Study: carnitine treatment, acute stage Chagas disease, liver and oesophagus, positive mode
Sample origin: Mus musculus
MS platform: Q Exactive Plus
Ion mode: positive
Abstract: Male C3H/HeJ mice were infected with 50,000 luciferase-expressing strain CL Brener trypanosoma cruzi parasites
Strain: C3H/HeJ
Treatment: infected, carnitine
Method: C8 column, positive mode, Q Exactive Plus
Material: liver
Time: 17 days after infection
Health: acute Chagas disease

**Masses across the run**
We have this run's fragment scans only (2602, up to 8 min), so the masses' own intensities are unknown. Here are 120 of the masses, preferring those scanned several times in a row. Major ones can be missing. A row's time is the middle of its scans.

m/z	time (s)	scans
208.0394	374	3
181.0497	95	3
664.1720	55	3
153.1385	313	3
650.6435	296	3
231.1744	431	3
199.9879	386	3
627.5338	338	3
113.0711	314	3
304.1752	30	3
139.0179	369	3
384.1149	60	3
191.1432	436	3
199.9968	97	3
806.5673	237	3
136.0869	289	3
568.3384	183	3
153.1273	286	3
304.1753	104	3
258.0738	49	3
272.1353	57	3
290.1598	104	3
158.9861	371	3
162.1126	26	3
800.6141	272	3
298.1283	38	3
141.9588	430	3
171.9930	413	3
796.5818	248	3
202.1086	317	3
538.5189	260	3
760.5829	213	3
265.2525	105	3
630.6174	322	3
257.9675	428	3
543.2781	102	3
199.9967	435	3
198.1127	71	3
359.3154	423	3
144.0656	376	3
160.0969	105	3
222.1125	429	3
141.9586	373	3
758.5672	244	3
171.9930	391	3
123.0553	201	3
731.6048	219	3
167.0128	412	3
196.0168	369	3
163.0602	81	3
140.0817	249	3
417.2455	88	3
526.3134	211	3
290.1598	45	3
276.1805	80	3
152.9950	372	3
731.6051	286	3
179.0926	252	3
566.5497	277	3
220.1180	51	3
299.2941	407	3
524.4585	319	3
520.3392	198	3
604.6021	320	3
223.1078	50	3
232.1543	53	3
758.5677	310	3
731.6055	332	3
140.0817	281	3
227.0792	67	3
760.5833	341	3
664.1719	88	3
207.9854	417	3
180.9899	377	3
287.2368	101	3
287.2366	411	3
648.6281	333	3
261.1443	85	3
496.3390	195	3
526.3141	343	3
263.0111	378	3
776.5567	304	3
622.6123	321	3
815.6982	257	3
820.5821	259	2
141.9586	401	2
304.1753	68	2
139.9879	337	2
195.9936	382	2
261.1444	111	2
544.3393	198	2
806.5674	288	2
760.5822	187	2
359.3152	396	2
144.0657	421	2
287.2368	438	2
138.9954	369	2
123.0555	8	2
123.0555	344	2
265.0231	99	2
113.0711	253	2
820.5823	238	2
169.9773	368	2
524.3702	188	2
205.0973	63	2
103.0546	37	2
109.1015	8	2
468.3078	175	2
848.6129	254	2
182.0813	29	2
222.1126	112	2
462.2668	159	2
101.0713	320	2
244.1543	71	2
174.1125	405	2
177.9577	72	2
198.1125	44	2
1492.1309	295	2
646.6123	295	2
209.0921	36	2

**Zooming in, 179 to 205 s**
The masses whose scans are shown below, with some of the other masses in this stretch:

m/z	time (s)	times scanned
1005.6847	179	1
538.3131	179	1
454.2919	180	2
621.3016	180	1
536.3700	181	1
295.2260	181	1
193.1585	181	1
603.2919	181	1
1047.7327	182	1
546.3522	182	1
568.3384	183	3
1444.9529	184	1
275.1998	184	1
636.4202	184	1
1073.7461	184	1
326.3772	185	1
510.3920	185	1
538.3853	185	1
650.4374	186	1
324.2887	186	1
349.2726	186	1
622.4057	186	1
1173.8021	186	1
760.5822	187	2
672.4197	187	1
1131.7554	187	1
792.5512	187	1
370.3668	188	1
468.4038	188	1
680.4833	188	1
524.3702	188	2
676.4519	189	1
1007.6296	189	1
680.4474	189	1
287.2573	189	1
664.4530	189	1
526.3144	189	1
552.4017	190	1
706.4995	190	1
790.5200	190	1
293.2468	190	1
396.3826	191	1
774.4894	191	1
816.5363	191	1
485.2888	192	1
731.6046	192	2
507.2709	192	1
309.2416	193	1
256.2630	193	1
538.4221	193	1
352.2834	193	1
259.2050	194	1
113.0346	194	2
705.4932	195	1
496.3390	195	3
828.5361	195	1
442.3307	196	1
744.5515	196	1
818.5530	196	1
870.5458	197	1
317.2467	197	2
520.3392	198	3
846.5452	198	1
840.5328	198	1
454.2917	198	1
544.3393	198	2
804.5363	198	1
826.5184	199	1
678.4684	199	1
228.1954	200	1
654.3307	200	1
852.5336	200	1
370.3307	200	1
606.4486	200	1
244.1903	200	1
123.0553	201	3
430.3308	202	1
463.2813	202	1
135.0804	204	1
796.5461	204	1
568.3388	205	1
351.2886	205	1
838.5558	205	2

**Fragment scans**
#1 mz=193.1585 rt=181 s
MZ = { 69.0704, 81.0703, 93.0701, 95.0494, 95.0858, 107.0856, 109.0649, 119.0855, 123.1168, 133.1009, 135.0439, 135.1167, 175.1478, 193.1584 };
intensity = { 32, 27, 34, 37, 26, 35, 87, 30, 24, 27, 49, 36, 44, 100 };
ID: Neutral losses: H2O to 175.1478. By mass alone: 135.1167 C10H15+, 133.1009 C10H13+, 123.1168 C9H15+, 119.0855 C9H11+, 107.0856 C8H11+, 95.0858 C7H11+, 95.0494 C6H7O+, 93.0701 C7H9+, 81.0703 C6H9+, 69.0704 C5H9+.

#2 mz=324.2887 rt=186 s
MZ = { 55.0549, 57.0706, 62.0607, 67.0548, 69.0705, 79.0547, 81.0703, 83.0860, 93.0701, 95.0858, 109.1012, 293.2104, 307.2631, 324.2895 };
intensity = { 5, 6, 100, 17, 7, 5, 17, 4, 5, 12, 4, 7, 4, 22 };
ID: Lipid NAE 18:2 (C20H37NO2, [M+H]+); chains and positions are not fixed.
Assigned peaks: 324.2895 precursor; 109.1012 C8H13+; 95.0858 C7H11+; 93.0701 C7H9+; 81.0703 C6H9+; 79.0547 C6H7+; 69.0705 C5H9+; 67.0548 C5H7+; 62.0607 C2H8NO+; 57.0706 C4H9+; 55.0549 C4H7+

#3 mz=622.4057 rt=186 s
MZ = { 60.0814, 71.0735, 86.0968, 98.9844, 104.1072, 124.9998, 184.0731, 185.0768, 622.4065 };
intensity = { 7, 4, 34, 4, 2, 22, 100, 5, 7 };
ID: Likely formula C31H61NO9P ([M]+, ion C31H61NO9P+).
Assigned peaks: 622.4065 precursor; 184.0731 C5H15NO4P+; 124.9998 C2H6O4P+; 98.9844 H4O4P+; 86.0968 C5H12N+; 60.0814 C3H10N+

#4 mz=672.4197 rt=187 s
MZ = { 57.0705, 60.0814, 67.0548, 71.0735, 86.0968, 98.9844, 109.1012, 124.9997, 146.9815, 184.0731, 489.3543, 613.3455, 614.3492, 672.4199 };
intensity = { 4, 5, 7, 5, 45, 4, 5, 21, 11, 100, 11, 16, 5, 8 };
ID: Best ion formula, uncertain: C33H64NNaO9P+.
Assigned peaks: 672.4199 precursor; 613.3455 C30H55NaO9P+; 489.3543 C28H50NaO5+; 146.9815 C2H5NaO4P+; 109.1012 C8H13+; 86.0968 C5H12N+; 67.0548 C5H7+; 60.0814 C3H10N+

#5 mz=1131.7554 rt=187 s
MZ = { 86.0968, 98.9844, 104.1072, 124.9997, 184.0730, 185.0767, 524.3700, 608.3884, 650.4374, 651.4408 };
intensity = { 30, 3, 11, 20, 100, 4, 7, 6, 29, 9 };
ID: By mass alone: 104.1072 C5H14NO+, 86.0968 C5H12N+.

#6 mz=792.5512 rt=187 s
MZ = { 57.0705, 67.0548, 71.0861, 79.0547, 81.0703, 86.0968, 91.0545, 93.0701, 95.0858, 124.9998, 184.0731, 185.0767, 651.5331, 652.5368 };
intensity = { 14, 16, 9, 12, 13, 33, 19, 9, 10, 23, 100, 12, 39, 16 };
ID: Best ion formula, uncertain: C45H79NO8P+. Class: Glycerophospholipids.
Assigned peaks: 184.0731 C5H15NO4P+; 124.9998 C2H6O4P+; 95.0858 C7H11+; 93.0701 C7H9+; 91.0545 C7H7+; 86.0968 C5H12N+; 81.0703 C6H9+; 79.0547 C6H7+; 71.0861 C5H11+; 67.0548 C5H7+; 57.0705 C4H9+

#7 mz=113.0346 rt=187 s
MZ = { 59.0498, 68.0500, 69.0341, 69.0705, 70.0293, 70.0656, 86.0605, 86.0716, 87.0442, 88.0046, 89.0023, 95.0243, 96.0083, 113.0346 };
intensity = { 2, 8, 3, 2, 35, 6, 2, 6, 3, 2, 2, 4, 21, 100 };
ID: [M+H]+ of C4H4N2O2; best candidate, uncertain: Uracil, O=c1cc[nH]c(=O)[nH]1.
Structure candidates for C4H4N2O2 [M+H]+, most likely first: Uracil, O=c1cc[nH]c(=O)[nH]1: 55%; other: 45%
Assigned peaks: 113.0346 precursor; 96.0083 C4H2NO2+; 95.0243 C4H3N2O+; 70.0293 C3H4NO+

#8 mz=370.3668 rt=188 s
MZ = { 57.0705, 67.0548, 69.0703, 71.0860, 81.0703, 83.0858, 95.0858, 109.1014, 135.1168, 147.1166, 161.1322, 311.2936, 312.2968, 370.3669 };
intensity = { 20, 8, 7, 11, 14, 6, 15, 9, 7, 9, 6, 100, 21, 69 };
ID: [M]+ of C23H48NO2; a weak lead is Choline stearate, CCCCCCCCCCCCCCCCCC(=O)OCC[N+](C)(C)C or something close to it. This scan alone may not settle the call.
Assigned peaks: 370.3669 precursor; 311.2936 C20H39O2+; 161.1322 C12H17+; 147.1166 C11H15+; 135.1168 C10H15+; 109.1014 C8H13+; 95.0858 C7H11+; 83.0858 C6H11+; 81.0703 C6H9+; 71.0860 C5H11+; 69.0703 C5H9+; 67.0548 C5H7+; 57.0705 C4H9+

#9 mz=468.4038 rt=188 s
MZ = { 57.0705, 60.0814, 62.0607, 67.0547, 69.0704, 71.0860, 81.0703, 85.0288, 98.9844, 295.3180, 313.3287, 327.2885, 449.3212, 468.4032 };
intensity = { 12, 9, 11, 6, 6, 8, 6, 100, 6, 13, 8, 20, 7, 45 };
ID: acylcarnitine; CAR 21:1; C28H53NO4; [M+H]+. Double-bond position and branching are not determined.
Assigned peaks: 468.4032 precursor; 327.2885 C20H39O3+; 85.0288 C4H5O2+; 81.0703 C6H9+; 71.0860 C5H11+; 69.0704 C5H9+; 67.0547 C5H7+; 62.0607 C2H8NO+; 60.0814 C3H10N+; 57.0705 C4H9+

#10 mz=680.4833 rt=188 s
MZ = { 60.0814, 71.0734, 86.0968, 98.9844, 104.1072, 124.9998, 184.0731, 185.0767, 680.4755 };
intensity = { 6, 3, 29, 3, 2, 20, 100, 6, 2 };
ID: Best ion formula, uncertain: C35H71NO9P+. Class: Glycerophospholipids.
Assigned peaks: 184.0731 C5H15NO4P+; 124.9998 C2H6O4P+; 86.0968 C5H12N+; 60.0814 C3H10N+

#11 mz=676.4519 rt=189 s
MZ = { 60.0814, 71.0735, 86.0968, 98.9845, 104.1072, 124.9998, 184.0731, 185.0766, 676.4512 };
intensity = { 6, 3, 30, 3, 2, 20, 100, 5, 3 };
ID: Best ion formula, uncertain: C35H67NO9P+.
Assigned peaks: 676.4512 precursor; 184.0731 C5H15NO4P+; 124.9998 C2H6O4P+; 86.0968 C5H12N+; 60.0814 C3H10N+

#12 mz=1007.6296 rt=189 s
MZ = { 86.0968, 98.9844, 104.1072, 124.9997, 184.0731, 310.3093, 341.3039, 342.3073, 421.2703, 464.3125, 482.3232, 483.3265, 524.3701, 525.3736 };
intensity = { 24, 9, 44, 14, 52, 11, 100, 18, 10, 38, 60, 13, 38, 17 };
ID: By mass alone: 104.1072 C5H14NO+, 86.0968 C5H12N+. Possible markers: 104.1072 (choline).

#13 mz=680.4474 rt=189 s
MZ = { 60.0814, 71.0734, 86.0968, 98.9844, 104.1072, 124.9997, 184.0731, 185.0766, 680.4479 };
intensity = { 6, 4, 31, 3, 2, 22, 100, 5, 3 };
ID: Composition C34H67NO10P+; not identified further.
Assigned peaks: 680.4479 precursor; 184.0731 C5H15NO4P+; 124.9997 C2H6O4P+; 86.0968 C5H12N+; 60.0814 C3H10N+

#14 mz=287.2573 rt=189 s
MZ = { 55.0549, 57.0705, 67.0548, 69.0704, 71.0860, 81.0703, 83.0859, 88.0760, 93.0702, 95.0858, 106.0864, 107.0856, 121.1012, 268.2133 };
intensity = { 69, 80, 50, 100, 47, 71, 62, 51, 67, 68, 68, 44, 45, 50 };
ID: By mass alone: 83.0859 C6H11+, 81.0703 C6H9+, 71.0860 C5H11+, 69.0704 C5H9+, 67.0548 C5H7+, 57.0705 C4H9+, 55.0549 C4H7+.

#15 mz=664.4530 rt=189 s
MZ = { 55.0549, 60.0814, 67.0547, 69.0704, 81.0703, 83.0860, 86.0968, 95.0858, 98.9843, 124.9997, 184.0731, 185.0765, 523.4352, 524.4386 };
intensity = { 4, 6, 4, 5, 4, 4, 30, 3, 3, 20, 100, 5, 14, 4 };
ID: Composition C34H67NO9P+; not identified further. Class: Glycerophospholipids.
Assigned peaks: 523.4352 C32H59O5+; 184.0731 C5H15NO4P+; 124.9997 C2H6O4P+; 86.0968 C5H12N+; 83.0860 C6H11+; 69.0704 C5H9+; 60.0814 C3H10N+; 55.0549 C4H7+

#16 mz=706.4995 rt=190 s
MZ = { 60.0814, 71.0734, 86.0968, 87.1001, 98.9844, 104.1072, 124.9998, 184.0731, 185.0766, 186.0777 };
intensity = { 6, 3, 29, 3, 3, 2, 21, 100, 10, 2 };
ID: By mass alone: 86.0968 C5H12N+, 60.0814 C3H10N+.

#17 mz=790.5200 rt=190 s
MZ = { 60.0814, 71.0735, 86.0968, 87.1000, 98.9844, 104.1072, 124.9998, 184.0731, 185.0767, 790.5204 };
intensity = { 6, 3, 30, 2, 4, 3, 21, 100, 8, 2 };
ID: Best ion formula, uncertain: C41H77NO11P+.
Structure candidates for C41H77NO11P [M+H]+, most likely first: CCCCCCCCCCCCCCC(=O)OCC(COP(=O)(O)OCC[N+](C)(C)C)OC(=O)CC=CCC1C(O)CC(O)C1C=CC(O)CCCCC: 10%; CCCCCCCCCCCCCCC(=O)OC(COC(=O)CC=CCC1C(O)CC(O)C1C=CC(O)CCCCC)COP(=O)(O)OCC[N+](C)(C)C: 8%; CCCCCCCCCCCCCCCC(=O)OCC(COP(=O)(O)OCC[N+](C)(C)C)OC(=O)CCCCCCCC(C=CC=O)OC1CCCCO1: 5%; other: 77%
Assigned peaks: 790.5204 precursor; 184.0731 C5H15NO4P+; 124.9998 C2H6O4P+; 86.0968 C5H12N+; 60.0814 C3H10N+

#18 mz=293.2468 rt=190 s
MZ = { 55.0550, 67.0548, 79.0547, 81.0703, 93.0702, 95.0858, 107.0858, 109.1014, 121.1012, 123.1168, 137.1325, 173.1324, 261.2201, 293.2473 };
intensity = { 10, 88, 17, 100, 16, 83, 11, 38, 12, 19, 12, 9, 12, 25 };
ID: A weak lead: FA 18:3 methyl ester, C19H32O2, [M+H]+.
Assigned peaks: 293.2473 precursor; 137.1325 C10H17+; 123.1168 C9H15+; 121.1012 C9H13+; 109.1014 C8H13+; 107.0858 C8H11+; 95.0858 C7H11+; 93.0702 C7H9+; 81.0703 C6H9+; 79.0547 C6H7+; 67.0548 C5H7+; 55.0550 C4H7+

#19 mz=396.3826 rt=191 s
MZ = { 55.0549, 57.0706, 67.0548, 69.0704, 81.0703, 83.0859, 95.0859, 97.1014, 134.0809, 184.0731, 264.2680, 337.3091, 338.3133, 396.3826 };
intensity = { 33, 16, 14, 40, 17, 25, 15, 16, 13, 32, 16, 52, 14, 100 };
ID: Ranked ion formulas (unconfirmed): C25H50NO2+ 0.76. If right, neutral C25H49NO2, [M+H]+. Assuming C25H50NO2+: assigned product ions: 337.3091 C22H41O2+, 264.2680 C18H34N+, 97.1014 C7H13+, 95.0859 C7H11+, 83.0859 C6H11+, 81.0703 C6H9+, 69.0704 C5H9+, 67.0548 C5H7+, 57.0706 C4H9+, 55.0549 C4H7+. Neutral losses: C3H9N to 337.3091.

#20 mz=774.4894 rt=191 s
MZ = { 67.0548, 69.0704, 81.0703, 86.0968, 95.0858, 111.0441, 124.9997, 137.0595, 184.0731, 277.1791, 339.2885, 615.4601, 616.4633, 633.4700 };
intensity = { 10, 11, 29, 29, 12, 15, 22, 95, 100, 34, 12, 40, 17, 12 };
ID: Neutral losses: C2H8NO4P to 633.4700. By mass alone: 95.0858 C7H11+, 86.0968 C5H12N+, 81.0703 C6H9+, 69.0704 C5H9+, 67.0548 C5H7+.

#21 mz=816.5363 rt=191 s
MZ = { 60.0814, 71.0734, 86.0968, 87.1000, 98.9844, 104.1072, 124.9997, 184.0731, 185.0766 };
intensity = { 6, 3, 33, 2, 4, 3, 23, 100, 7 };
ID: By mass alone: 86.0968 C5H12N+, 60.0814 C3H10N+.

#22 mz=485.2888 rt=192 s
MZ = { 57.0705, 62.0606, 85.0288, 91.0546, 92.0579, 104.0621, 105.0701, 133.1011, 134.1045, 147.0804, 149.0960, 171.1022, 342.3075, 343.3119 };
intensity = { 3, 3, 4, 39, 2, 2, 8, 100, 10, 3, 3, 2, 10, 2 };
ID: C29H40O6, [M+H]+: CCCc1ccc(C2OC(C(O)CO)C3OC(c4ccc(CCC)cc4)OC(CCC)C3O2)cc1 or an isomer (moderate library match). (Benzenoids / Benzene and substituted derivatives).
Assigned peaks: 149.0960 C10H13O+; 147.0804 C10H11O+; 133.1011 C10H13+; 105.0701 C8H9+; 91.0546 C7H7+

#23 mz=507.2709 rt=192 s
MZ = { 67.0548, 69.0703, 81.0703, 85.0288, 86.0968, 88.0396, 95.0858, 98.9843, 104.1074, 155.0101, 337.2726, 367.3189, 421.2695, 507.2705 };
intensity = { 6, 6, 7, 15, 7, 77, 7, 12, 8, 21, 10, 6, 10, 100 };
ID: Elutes with scan 22, and the two masses fit one molecule, C29H40O6, as [M+H]+ there and [M+Na]+ here. The ion is then C29H40NaO6+.

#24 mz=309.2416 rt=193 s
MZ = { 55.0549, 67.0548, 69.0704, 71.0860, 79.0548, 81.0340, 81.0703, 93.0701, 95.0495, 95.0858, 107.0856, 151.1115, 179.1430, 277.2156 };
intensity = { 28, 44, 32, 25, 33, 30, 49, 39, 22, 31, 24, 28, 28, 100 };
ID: A weak lead: FA 18:3;O methyl ester, C19H32O3, [M+H]+.
Assigned peaks: 277.2156 C18H29O2+; 179.1430 C12H19O+; 151.1115 C10H15O+; 107.0856 C8H11+; 95.0858 C7H11+; 95.0495 C6H7O+; 93.0701 C7H9+; 81.0703 C6H9+; 81.0340 C5H5O+; 79.0548 C6H7+; 71.0860 C5H11+; 69.0704 C5H9+; 67.0548 C5H7+; 55.0549 C4H7+

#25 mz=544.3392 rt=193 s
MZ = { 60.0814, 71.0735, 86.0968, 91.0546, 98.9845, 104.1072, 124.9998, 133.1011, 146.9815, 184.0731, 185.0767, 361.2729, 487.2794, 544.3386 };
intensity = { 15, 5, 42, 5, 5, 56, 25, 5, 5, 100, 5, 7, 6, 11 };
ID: A weak lead: LPC 20:4, C28H50NO7P, [M+H]+.
Assigned peaks: 544.3386 precursor; 361.2729 C23H37O3+; 184.0731 C5H15NO4P+; 133.1011 C10H13+; 124.9998 C2H6O4P+; 104.1072 C5H14NO+; 98.9845 H4O4P+; 91.0546 C7H7+; 86.0968 C5H12N+; 60.0814 C3H10N+

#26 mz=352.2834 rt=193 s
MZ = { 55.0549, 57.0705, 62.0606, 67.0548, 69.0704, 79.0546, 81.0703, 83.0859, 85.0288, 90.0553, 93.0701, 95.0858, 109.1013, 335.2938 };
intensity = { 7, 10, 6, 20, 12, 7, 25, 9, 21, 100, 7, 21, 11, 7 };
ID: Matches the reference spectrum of FA 18:2 amide of alanine: C21H37NO3, ion [M+H]+.
Assigned peaks: 109.1013 C8H13+; 95.0858 C7H11+; 93.0701 C7H9+; 90.0553 C3H8NO2+; 83.0859 C6H11+; 81.0703 C6H9+; 79.0546 C6H7+; 69.0704 C5H9+; 67.0548 C5H7+; 62.0606 C2H8NO+; 57.0705 C4H9+; 55.0549 C4H7+

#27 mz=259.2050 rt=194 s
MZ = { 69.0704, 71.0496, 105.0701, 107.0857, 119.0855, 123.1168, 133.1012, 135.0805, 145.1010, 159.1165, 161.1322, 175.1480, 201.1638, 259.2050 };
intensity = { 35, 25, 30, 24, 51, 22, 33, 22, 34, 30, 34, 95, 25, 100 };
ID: Composition C18H27O+; not identified further. Class: Prenol lipids.
Assigned peaks: 259.2050 precursor; 201.1638 C15H21+; 175.1480 C13H19+; 161.1322 C12H17+; 159.1165 C12H15+; 145.1010 C11H13+; 135.0805 C9H11O+; 133.1012 C10H13+; 123.1168 C9H15+; 119.0855 C9H11+; 107.0857 C8H11+; 105.0701 C8H9+; 71.0496 C4H7O+; 69.0704 C5H9+

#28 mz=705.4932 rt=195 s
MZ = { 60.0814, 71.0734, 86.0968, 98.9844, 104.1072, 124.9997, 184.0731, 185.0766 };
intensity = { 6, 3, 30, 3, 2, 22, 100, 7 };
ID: By mass alone: 86.0968 C5H12N+, 60.0814 C3H10N+.

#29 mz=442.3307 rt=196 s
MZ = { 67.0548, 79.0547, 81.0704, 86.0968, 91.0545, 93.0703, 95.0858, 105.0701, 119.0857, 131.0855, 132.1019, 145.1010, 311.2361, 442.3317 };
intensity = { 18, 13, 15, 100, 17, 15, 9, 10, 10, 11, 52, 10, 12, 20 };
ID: Likely formula C28H43NO3 ([M+H]+, ion C28H44NO3+). Class: Carboxylic acids and derivatives.
Assigned peaks: 442.3317 precursor; 311.2361 C22H31O+; 145.1010 C11H13+; 132.1019 C6H14NO2+; 131.0855 C10H11+; 119.0857 C9H11+; 105.0701 C8H9+; 95.0858 C7H11+; 93.0703 C7H9+; 91.0545 C7H7+; 86.0968 C5H12N+; 81.0704 C6H9+; 79.0547 C6H7+; 67.0548 C5H7+

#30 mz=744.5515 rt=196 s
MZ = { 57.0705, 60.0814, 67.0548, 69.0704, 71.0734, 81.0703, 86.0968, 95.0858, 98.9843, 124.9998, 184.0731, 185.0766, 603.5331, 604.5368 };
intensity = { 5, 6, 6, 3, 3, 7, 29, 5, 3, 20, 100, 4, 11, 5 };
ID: Composition C41H79NO8P+; not identified further. Class: Glycerophospholipids.
Assigned peaks: 603.5331 C39H71O4+; 184.0731 C5H15NO4P+; 124.9998 C2H6O4P+; 95.0858 C7H11+; 86.0968 C5H12N+; 81.0703 C6H9+; 67.0548 C5H7+; 60.0814 C3H10N+; 57.0705 C4H9+

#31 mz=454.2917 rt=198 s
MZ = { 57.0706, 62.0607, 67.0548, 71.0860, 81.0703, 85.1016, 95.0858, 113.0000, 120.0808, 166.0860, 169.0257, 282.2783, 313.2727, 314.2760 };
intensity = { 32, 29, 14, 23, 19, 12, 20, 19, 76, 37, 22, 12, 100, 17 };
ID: Composition C21H45NO7P+; not identified further. Class: Glycerophospholipids.
Assigned peaks: 313.2727 C19H37O3+; 282.2783 C18H36NO+; 169.0257 C4H10O5P+; 166.0860 C9H12NO2+; 120.0808 C8H10N+; 113.0000 CH6O4P+; 95.0858 C7H11+; 85.1016 C6H13+; 81.0703 C6H9+; 71.0860 C5H11+; 67.0548 C5H7+; 62.0607 C2H8NO+; 57.0706 C4H9+

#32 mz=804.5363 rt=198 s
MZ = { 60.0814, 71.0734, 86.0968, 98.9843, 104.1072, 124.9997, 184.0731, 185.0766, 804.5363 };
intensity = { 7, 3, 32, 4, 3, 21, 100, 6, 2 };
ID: [M+H]+ of C42H78NO11P; a weak lead is CCCCCCCCCCCCCC(=O)OCC(COP(=O)([O-])OCC[N+](C)(C)C)OC(=O)CCCC=CCC1C(O)CC(O)C1C=CC(O)CCCCC or something close to it. Class: Glycerophospholipids. Another ion of the same compound would help confirm this.
Assigned peaks: 804.5363 precursor; 184.0731 C5H15NO4P+; 124.9997 C2H6O4P+; 86.0968 C5H12N+; 60.0814 C3H10N+

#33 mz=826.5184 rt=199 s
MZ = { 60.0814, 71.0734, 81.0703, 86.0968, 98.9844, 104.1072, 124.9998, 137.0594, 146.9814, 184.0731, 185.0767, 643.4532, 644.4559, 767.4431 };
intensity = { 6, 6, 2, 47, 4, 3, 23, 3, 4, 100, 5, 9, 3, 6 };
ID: Comes out with scan 32, and together they fit one molecule, C42H78NO11P, as [M+H]+ there and [M+Na]+ here. The ion is then C42H78NNaO11P+.
Assigned peaks: 86.0968 C5H12N+; 60.0814 C3H10N+

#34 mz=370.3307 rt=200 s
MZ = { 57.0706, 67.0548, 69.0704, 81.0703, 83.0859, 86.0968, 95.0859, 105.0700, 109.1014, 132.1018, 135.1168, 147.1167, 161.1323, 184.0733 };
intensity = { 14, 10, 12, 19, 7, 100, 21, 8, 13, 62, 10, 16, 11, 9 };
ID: Likely formula C22H43NO3 ([M+H]+, ion C22H44NO3+).
Assigned peaks: 161.1323 C12H17+; 147.1167 C11H15+; 135.1168 C10H15+; 132.1018 C6H14NO2+; 109.1014 C8H13+; 105.0700 C8H9+; 95.0859 C7H11+; 86.0968 C5H12N+; 83.0859 C6H11+; 81.0703 C6H9+; 69.0704 C5H9+; 67.0548 C5H7+; 57.0706 C4H9+

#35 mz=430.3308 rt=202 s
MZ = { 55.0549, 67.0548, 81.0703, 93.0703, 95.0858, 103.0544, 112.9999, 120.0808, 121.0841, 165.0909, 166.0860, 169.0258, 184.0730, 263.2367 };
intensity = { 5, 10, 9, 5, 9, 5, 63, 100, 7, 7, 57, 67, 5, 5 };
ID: Likely formula C27H43NO3 ([M+H]+, ion C27H44NO3+). Class: Carboxylic acids and derivatives.
Assigned peaks: 263.2367 C18H31O+; 166.0860 C9H12NO2+; 165.0909 C10H13O2+; 120.0808 C8H10N+; 103.0544 C8H7+; 95.0858 C7H11+; 93.0703 C7H9+; 81.0703 C6H9+; 67.0548 C5H7+; 55.0549 C4H7+

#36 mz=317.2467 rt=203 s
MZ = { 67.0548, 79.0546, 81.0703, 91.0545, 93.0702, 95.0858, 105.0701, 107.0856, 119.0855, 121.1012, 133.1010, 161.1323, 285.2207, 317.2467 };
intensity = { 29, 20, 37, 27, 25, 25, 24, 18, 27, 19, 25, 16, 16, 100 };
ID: Composition C21H33O2+; not identified further.
Assigned peaks: 317.2467 precursor; 285.2207 C20H29O+; 161.1323 C12H17+; 133.1010 C10H13+; 121.1012 C9H13+; 119.0855 C9H11+; 107.0856 C8H11+; 105.0701 C8H9+; 95.0858 C7H11+; 93.0702 C7H9+; 91.0545 C7H7+; 81.0703 C6H9+; 79.0546 C6H7+; 67.0548 C5H7+

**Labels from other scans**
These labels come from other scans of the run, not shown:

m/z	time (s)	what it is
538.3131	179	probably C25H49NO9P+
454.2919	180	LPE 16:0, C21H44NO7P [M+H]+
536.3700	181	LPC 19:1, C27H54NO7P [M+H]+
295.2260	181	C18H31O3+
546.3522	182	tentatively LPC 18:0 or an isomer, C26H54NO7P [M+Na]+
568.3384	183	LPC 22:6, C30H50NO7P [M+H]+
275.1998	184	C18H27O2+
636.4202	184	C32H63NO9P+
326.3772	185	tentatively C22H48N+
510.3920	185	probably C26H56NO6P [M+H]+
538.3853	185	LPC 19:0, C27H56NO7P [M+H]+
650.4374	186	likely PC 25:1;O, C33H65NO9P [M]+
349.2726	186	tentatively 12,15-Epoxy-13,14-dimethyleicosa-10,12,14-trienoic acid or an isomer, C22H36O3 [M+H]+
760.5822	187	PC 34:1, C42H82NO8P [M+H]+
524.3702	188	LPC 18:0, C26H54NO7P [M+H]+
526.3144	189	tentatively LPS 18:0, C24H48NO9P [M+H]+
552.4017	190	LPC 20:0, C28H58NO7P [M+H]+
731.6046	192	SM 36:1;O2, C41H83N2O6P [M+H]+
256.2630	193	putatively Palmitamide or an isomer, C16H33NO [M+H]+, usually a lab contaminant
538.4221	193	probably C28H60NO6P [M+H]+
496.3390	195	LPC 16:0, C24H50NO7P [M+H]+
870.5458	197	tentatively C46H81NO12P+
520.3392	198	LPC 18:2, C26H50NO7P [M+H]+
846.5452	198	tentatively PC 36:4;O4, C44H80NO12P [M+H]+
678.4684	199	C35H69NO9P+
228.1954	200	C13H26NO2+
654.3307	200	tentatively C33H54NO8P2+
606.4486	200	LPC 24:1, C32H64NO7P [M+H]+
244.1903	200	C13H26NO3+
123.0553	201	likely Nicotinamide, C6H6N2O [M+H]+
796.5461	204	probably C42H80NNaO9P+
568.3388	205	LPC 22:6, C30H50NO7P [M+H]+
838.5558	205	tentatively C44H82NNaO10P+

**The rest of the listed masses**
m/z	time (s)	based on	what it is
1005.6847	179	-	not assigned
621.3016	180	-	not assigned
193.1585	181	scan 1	not assigned
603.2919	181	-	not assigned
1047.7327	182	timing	probably [2M+H]+ of the molecule that gives 546.3522 (tentatively LPC 18:0 or an isomer)
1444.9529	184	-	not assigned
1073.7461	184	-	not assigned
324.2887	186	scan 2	NAE 18:2, C20H37NO2 [M+H]+
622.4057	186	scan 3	probably C31H61NO9P [M]+
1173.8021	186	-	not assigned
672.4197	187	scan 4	tentatively C33H64NNaO9P+
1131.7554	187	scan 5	not assigned
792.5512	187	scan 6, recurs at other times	tentatively C45H79NO8P+ (perhaps background, or a peak's tail)
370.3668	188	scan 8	tentatively Choline stearate or an isomer, C23H48NO2 [M]+
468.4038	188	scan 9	CAR 21:1, C28H53NO4 [M+H]+
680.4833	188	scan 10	tentatively C35H71NO9P+
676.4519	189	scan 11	tentatively C35H67NO9P+
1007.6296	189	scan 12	not assigned
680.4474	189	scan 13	C34H67NO10P+
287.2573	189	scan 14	not assigned
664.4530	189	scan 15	C34H67NO9P+
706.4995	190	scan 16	not assigned
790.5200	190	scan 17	tentatively C41H77NO11P+
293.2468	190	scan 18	tentatively FA 18:3 methyl ester, C19H32O2 [M+H]+
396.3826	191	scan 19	not assigned
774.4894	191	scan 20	not assigned
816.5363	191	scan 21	not assigned
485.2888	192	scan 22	tentatively CCCc1ccc(C2OC(C(O)CO)C3OC(c4ccc(CCC)cc4)OC(CCC)C3O2)cc1 or an isomer, C29H40O6 [M+H]+
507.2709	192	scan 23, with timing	probably [M+Na]+ of the molecule that gives 485.2888 (C29H40O6)
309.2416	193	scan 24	tentatively FA 18:3;O methyl ester, C19H32O3 [M+H]+
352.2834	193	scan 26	putatively FA 18:2 amide of alanine, C21H37NO3 [M+H]+
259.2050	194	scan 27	C18H27O+
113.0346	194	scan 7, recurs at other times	tentatively Uracil, C4H4N2O2 [M+H]+ (perhaps background, or a peak's tail)
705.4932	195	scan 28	not assigned
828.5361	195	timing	probably [M+H-H2O]+ of the molecule that gives 846.5452 (tentatively PC 36:4;O4)
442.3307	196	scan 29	probably C28H43NO3 [M+H]+
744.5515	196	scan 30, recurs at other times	C41H79NO8P+ (perhaps background, or a peak's tail)
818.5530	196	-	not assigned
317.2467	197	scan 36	C21H33O2+
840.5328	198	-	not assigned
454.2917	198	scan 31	C21H45NO7P+
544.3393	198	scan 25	tentatively LPC 20:4, C28H50NO7P [M+H]+
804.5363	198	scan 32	tentatively CCCCCCCCCCCCCC(=O)OCC(COP(=O)([O-])OCC[N+](C)(C)C)OC(=O)CCCC=CCC1C(O)CC(O)C1C=CC(O)CCCCC or an isomer, C42H78NO11P [M+H]+
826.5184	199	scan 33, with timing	probably [M+Na]+ of the molecule that gives 804.5363 (C42H78NO11P)
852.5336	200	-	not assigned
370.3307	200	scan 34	probably C22H43NO3 [M+H]+
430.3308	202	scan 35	probably C27H43NO3 [M+H]+
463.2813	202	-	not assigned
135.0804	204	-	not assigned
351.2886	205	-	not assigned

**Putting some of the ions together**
- At 182 s, 2 masses probably come from one molecule, tentatively LPC 18:0 or an isomer (C26H54NO7P): 546.3522 [M+Na]+ and 1047.7327 [2M+H]+.
- At 192 s, 2 masses probably come from one molecule, tentatively CCCc1ccc(C2OC(C(O)CO)C3OC(c4ccc(CCC)cc4)OC(CCC)C3O2)cc1 or an isomer (C29H40O6): 485.2888 [M+H]+ and 507.2709 [M+Na]+.
- At 198 s, 2 masses probably come from one molecule, tentatively PC 36:4;O4 (C44H80NO12P): 846.5452 [M+H]+ and 828.5361 [M+H-H2O]+.
- At 198 s, 2 masses probably come from one molecule, tentatively CCCCCCCCCCCCCC(=O)OCC(COP(=O)([O-])OCC[N+](C)(C)C)OC(=O)CCCC=CCC1C(O)CC(O)C1C=CC(O)CCCCC or an isomer (C42H78NO11P): 804.5363 [M+H]+ and 826.5184 [M+Na]+.